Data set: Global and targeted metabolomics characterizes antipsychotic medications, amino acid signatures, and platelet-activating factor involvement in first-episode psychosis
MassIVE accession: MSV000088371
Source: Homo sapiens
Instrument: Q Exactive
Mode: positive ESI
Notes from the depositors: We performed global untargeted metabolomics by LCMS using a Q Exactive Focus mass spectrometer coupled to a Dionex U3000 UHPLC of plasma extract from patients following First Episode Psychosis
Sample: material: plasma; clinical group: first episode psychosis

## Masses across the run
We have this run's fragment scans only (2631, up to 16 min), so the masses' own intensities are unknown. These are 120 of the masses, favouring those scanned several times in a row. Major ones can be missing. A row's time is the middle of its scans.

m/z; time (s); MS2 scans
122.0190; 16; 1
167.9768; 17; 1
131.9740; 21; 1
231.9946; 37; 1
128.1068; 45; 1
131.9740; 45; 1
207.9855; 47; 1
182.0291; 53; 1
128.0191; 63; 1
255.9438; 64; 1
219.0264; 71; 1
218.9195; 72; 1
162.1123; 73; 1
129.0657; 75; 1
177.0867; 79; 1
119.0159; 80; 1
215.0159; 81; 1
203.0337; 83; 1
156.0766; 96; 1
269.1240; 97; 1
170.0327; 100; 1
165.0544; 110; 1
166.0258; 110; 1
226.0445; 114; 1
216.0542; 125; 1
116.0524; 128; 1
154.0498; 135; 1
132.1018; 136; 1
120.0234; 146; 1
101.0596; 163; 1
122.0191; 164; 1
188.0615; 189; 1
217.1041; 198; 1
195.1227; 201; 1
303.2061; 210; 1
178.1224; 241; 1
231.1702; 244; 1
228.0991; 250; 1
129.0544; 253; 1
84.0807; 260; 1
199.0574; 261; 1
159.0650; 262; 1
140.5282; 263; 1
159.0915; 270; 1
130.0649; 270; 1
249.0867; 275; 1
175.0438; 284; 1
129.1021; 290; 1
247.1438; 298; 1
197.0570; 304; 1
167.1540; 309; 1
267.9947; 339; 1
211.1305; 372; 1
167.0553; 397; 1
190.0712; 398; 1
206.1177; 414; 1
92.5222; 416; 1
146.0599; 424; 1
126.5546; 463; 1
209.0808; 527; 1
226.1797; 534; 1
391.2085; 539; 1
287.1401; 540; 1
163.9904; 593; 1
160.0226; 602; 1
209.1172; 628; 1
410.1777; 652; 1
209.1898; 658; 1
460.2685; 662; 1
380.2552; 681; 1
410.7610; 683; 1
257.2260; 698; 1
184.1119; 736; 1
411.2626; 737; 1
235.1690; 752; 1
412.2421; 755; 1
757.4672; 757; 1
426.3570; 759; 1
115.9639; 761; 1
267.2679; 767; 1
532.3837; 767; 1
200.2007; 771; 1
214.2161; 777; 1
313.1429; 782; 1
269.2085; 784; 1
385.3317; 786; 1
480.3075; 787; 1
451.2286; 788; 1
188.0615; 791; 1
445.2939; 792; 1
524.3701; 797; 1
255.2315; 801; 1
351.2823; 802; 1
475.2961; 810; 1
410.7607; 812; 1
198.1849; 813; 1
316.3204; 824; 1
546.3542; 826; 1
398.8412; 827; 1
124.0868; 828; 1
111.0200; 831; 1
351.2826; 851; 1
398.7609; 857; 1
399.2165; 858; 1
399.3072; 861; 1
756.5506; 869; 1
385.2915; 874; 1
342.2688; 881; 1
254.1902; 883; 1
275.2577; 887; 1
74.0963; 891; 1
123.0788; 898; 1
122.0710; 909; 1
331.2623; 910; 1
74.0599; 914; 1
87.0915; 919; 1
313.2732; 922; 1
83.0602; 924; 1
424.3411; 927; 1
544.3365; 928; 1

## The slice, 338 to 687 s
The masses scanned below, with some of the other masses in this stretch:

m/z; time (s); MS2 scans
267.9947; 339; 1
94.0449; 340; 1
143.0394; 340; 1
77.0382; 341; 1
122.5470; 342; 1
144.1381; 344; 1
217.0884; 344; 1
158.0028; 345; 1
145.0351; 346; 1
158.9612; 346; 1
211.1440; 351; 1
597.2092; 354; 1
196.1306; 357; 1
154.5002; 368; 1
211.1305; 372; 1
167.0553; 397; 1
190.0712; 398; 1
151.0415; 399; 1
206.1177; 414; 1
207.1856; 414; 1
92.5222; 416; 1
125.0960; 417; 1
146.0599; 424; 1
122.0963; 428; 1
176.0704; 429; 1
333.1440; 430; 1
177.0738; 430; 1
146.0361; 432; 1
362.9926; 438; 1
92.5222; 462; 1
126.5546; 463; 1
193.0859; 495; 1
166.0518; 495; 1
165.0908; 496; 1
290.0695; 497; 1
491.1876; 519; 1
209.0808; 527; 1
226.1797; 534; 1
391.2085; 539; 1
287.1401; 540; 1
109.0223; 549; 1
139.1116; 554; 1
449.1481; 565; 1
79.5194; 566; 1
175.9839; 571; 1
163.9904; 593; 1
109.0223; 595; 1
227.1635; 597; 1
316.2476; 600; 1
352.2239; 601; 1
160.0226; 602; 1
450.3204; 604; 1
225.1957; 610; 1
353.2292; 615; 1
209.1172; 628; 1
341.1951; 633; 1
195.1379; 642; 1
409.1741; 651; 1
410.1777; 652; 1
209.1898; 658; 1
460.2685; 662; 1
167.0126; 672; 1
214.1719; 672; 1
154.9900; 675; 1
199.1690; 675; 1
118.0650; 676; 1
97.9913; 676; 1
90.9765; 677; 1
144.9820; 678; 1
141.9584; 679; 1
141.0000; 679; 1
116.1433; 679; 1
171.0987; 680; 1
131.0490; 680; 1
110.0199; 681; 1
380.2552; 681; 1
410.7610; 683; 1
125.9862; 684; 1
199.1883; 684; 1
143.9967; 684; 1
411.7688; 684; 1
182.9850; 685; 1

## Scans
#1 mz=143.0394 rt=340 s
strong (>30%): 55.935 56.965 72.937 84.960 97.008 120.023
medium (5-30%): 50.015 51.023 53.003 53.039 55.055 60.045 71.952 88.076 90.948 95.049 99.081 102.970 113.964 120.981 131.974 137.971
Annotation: By mass alone: 95.049 C6H7O+, 51.023 C4H3+. No confident formula. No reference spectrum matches.

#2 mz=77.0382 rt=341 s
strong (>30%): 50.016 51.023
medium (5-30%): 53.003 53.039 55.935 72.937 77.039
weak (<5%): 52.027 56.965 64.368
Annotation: [M+H-H2O]+ of C6H6O; best candidate, uncertain: Phenol, Oc1ccccc1.
Annotated peaks:
- 50.016: C4H2+•
- 51.023: C4H3+
- 77.039: C6H5+ precursor
Candidates for C6H6O [M+H-H2O]+, with the chance of each:
- 0.68 Phenol, Oc1ccccc1
- 0.32 other

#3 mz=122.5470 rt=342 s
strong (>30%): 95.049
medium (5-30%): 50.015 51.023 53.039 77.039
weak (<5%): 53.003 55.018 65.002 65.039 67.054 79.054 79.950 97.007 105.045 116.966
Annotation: No confident formula. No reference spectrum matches.

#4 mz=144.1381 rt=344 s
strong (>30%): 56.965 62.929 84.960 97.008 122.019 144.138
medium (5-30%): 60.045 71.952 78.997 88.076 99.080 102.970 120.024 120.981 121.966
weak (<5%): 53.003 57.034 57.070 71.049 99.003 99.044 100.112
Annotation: Ion formula C8H18NO+; adduct and structure open. A better scan would help confirm this. Much of the strong signal is not assigned to this ion.

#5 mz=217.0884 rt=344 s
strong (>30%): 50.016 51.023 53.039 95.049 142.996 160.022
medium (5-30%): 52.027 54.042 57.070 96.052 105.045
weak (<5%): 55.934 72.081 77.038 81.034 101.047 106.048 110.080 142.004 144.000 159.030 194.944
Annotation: By mass alone: 95.049 C6H7O+, 57.070 C4H9+, 53.039 C4H5+, 51.023 C4H3+. Candidate ion formulas, none certain: C10H17O3S+, score 0.20. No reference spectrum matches.

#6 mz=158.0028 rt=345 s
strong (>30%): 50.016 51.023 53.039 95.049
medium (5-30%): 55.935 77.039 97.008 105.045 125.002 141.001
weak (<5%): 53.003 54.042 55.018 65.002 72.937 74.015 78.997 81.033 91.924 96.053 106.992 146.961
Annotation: No confident formula. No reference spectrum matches.

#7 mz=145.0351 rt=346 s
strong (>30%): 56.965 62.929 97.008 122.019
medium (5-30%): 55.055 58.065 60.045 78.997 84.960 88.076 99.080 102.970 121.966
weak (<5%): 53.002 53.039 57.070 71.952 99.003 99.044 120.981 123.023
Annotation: No confident formula. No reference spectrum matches.

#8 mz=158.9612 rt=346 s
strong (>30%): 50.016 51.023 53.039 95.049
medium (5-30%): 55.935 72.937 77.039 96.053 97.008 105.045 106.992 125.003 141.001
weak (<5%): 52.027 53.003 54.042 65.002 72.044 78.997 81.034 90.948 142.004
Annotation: No confident formula. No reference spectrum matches.

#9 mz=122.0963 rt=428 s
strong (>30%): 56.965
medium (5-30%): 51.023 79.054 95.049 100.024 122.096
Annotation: Best ion formula, uncertain: C8H12N+. Much of the strong signal is not assigned to this ion.

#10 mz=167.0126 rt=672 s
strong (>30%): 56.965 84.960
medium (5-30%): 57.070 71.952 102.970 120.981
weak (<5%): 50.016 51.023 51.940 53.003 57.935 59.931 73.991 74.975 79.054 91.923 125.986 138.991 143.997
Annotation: Likely inorganic or metal-containing ion.

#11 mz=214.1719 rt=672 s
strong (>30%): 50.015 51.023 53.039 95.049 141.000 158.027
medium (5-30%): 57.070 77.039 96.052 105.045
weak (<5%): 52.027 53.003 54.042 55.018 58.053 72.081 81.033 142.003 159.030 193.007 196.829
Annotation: No confident formula. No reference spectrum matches.

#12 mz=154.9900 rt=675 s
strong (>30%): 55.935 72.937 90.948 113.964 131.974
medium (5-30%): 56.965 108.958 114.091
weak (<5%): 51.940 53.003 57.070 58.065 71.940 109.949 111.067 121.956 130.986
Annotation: Likely inorganic or metal-containing ion.

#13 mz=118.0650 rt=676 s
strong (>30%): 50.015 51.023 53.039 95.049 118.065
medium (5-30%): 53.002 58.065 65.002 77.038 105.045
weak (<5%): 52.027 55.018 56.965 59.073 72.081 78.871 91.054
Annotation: Ion formula C8H8N+; adduct and structure open.
Annotated peaks:
- 50.015: C4H2+•
- 51.023: C4H3+
- 53.039: C4H5+
- 77.038: C6H5+
- 118.065: C8H8N+ precursor

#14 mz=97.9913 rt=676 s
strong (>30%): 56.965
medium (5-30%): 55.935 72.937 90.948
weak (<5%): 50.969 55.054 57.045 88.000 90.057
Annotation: Likely inorganic or metal-containing ion.

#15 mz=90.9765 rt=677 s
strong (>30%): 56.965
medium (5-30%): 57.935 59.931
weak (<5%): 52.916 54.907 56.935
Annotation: Likely salt cluster ion.

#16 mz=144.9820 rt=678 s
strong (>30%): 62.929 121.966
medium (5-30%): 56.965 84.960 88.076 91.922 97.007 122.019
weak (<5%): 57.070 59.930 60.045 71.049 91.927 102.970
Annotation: Likely inorganic or metal-containing ion. A better scan would help confirm this.

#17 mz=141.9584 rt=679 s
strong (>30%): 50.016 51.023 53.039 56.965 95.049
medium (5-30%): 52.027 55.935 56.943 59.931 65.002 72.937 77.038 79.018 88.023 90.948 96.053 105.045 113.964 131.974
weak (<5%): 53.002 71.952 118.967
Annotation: Probably not a sample metabolite as such: iron adduct ion, FeC3H4NO2+.

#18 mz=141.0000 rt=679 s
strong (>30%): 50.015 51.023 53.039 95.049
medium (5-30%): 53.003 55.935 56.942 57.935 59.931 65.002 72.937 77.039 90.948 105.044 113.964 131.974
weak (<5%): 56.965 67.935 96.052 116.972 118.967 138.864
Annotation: Ion formula C6H5O2S+; adduct and structure open. Likely class: Benzene and substituted derivatives.
Annotated peaks:
- 50.015: C4H2+•
- 51.023: C4H3+
- 53.003: C3HO+
- 53.039: C4H5+
- 65.002: C4HO+
- 77.039: C6H5+

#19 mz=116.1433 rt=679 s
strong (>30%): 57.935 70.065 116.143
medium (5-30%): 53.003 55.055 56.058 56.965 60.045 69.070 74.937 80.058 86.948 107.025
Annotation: No confident formula. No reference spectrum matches.

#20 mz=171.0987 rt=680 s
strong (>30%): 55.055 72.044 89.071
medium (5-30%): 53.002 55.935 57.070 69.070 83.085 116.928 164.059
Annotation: By mass alone: 57.070 C4H9+. No confident formula. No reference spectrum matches.

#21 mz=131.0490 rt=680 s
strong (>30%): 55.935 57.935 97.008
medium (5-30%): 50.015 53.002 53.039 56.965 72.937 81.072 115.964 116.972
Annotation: Best ion formula, uncertain: C9H7O+. A better scan would help confirm this.

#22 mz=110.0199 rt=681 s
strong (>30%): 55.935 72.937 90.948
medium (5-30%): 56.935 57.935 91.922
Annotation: Likely inorganic or metal-containing ion.

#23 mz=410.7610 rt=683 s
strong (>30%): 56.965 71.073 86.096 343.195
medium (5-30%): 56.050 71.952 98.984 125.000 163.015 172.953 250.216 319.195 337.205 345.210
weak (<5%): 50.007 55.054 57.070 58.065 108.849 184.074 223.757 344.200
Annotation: By mass alone: 86.096 C5H12N+, 56.050 C3H6N+. No confident formula. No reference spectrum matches.

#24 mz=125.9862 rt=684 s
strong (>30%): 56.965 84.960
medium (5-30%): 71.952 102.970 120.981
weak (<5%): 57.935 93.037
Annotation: Likely inorganic or metal-containing ion.

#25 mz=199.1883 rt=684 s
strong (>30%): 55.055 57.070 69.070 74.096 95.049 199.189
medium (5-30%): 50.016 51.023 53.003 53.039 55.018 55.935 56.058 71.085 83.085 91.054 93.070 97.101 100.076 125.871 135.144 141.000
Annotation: Ion C12H24NO+, likely [M+H]+ of C12H23NO; structure open. What was isolated is the M+1 isotope of that ion.

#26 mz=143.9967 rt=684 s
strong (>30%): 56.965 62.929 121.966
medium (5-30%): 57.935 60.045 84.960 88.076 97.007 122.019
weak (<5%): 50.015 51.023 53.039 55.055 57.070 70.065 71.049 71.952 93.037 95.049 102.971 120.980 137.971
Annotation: Likely inorganic or metal-containing ion.

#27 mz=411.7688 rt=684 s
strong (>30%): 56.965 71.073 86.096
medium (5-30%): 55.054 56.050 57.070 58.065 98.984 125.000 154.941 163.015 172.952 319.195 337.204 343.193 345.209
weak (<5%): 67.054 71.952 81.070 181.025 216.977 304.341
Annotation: By mass alone: 86.096 C5H12N+, 58.065 C3H8N+, 57.070 C4H9+, 56.050 C3H6N+, 55.054 C4H7+. Possible markers: 86.096 (leucine or isoleucine immonium). No confident formula. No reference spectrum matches.

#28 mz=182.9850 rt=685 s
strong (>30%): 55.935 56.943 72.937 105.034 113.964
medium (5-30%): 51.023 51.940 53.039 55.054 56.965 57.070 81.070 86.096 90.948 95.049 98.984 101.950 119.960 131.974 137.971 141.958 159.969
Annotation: Likely inorganic or metal-containing ion.

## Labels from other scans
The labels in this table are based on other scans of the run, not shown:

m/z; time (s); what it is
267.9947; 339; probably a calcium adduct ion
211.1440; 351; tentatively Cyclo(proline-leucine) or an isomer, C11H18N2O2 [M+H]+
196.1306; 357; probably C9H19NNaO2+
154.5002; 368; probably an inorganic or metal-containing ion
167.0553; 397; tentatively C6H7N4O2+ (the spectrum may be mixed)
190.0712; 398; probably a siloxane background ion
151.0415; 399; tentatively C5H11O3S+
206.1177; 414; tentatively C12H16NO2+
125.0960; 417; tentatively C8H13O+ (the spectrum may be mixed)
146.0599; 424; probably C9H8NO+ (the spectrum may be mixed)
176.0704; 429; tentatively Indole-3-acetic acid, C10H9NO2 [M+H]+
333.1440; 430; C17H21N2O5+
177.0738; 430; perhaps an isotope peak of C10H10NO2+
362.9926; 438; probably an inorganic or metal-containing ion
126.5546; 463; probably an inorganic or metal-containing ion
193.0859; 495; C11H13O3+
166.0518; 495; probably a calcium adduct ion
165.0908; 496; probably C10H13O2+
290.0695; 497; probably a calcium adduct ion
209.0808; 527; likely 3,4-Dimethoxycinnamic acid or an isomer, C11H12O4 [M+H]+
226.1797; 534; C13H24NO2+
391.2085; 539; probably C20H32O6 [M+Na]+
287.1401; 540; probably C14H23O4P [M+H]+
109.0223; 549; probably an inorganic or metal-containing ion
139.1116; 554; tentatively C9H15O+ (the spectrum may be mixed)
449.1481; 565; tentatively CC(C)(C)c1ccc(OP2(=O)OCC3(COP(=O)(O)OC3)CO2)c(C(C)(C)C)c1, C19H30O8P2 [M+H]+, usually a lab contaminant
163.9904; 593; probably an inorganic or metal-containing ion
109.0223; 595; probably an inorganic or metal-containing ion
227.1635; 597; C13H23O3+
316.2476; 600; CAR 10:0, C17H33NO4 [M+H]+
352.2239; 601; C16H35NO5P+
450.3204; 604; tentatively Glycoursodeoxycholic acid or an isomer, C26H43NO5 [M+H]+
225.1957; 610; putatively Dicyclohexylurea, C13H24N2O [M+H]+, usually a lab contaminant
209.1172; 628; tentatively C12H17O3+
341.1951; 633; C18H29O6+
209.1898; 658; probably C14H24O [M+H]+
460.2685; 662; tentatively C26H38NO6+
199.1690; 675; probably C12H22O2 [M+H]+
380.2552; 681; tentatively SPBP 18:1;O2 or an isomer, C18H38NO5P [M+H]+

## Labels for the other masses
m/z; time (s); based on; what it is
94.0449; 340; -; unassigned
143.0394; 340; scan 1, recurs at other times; unassigned (perhaps background, or a peak's tail)
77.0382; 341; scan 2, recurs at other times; tentatively Phenol, C6H6O [M+H-H2O]+ (perhaps background, or a peak's tail)
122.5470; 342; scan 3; unassigned
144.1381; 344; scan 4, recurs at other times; probably C8H18NO+ (the spectrum may be mixed) (perhaps background, or a peak's tail)
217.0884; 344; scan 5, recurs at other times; unassigned (perhaps background, or a peak's tail)
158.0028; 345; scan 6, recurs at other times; unassigned (perhaps background, or a peak's tail)
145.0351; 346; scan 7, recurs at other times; unassigned (perhaps background, or a peak's tail)
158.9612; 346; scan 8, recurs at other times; unassigned (perhaps background, or a peak's tail)
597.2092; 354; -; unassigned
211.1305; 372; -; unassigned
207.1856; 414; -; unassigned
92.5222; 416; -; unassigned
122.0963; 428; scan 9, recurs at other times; tentatively C8H12N+ (the spectrum may be mixed) (perhaps background, or a peak's tail)
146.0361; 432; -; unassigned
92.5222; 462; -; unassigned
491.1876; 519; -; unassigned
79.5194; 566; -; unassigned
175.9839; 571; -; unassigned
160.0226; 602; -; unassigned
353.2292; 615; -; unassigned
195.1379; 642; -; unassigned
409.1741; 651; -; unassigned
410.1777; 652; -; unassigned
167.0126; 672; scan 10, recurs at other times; probably an inorganic or metal-containing ion (perhaps background, or a peak's tail)
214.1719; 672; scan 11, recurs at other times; unassigned (perhaps background, or a peak's tail)
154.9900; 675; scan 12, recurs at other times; probably an inorganic or metal-containing ion (perhaps background, or a peak's tail)
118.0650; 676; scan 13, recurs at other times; C8H8N+ (perhaps background, or a peak's tail)
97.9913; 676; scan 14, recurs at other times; probably an inorganic or metal-containing ion (perhaps background, or a peak's tail)
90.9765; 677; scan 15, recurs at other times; probably a salt cluster ion (perhaps background, or a peak's tail)
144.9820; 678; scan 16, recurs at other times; probably an inorganic or metal-containing ion (perhaps background, or a peak's tail)
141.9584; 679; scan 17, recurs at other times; probably an iron adduct ion (perhaps background, or a peak's tail)
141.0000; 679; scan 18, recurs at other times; C6H5O2S+ (perhaps background, or a peak's tail)
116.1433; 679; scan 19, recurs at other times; unassigned (perhaps background, or a peak's tail)
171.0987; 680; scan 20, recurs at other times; unassigned (perhaps background, or a peak's tail)
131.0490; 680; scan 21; tentatively C9H7O+
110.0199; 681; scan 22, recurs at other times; probably an inorganic or metal-containing ion (perhaps background, or a peak's tail)
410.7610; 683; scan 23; unassigned
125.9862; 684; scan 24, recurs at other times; probably an inorganic or metal-containing ion (perhaps background, or a peak's tail)
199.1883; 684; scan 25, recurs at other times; perhaps an isotope peak of C12H24NO+ (perhaps background, or a peak's tail)
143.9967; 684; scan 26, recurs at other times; probably an inorganic or metal-containing ion (perhaps background, or a peak's tail)
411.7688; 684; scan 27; unassigned
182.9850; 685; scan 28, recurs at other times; probably an inorganic or metal-containing ion (perhaps background, or a peak's tail)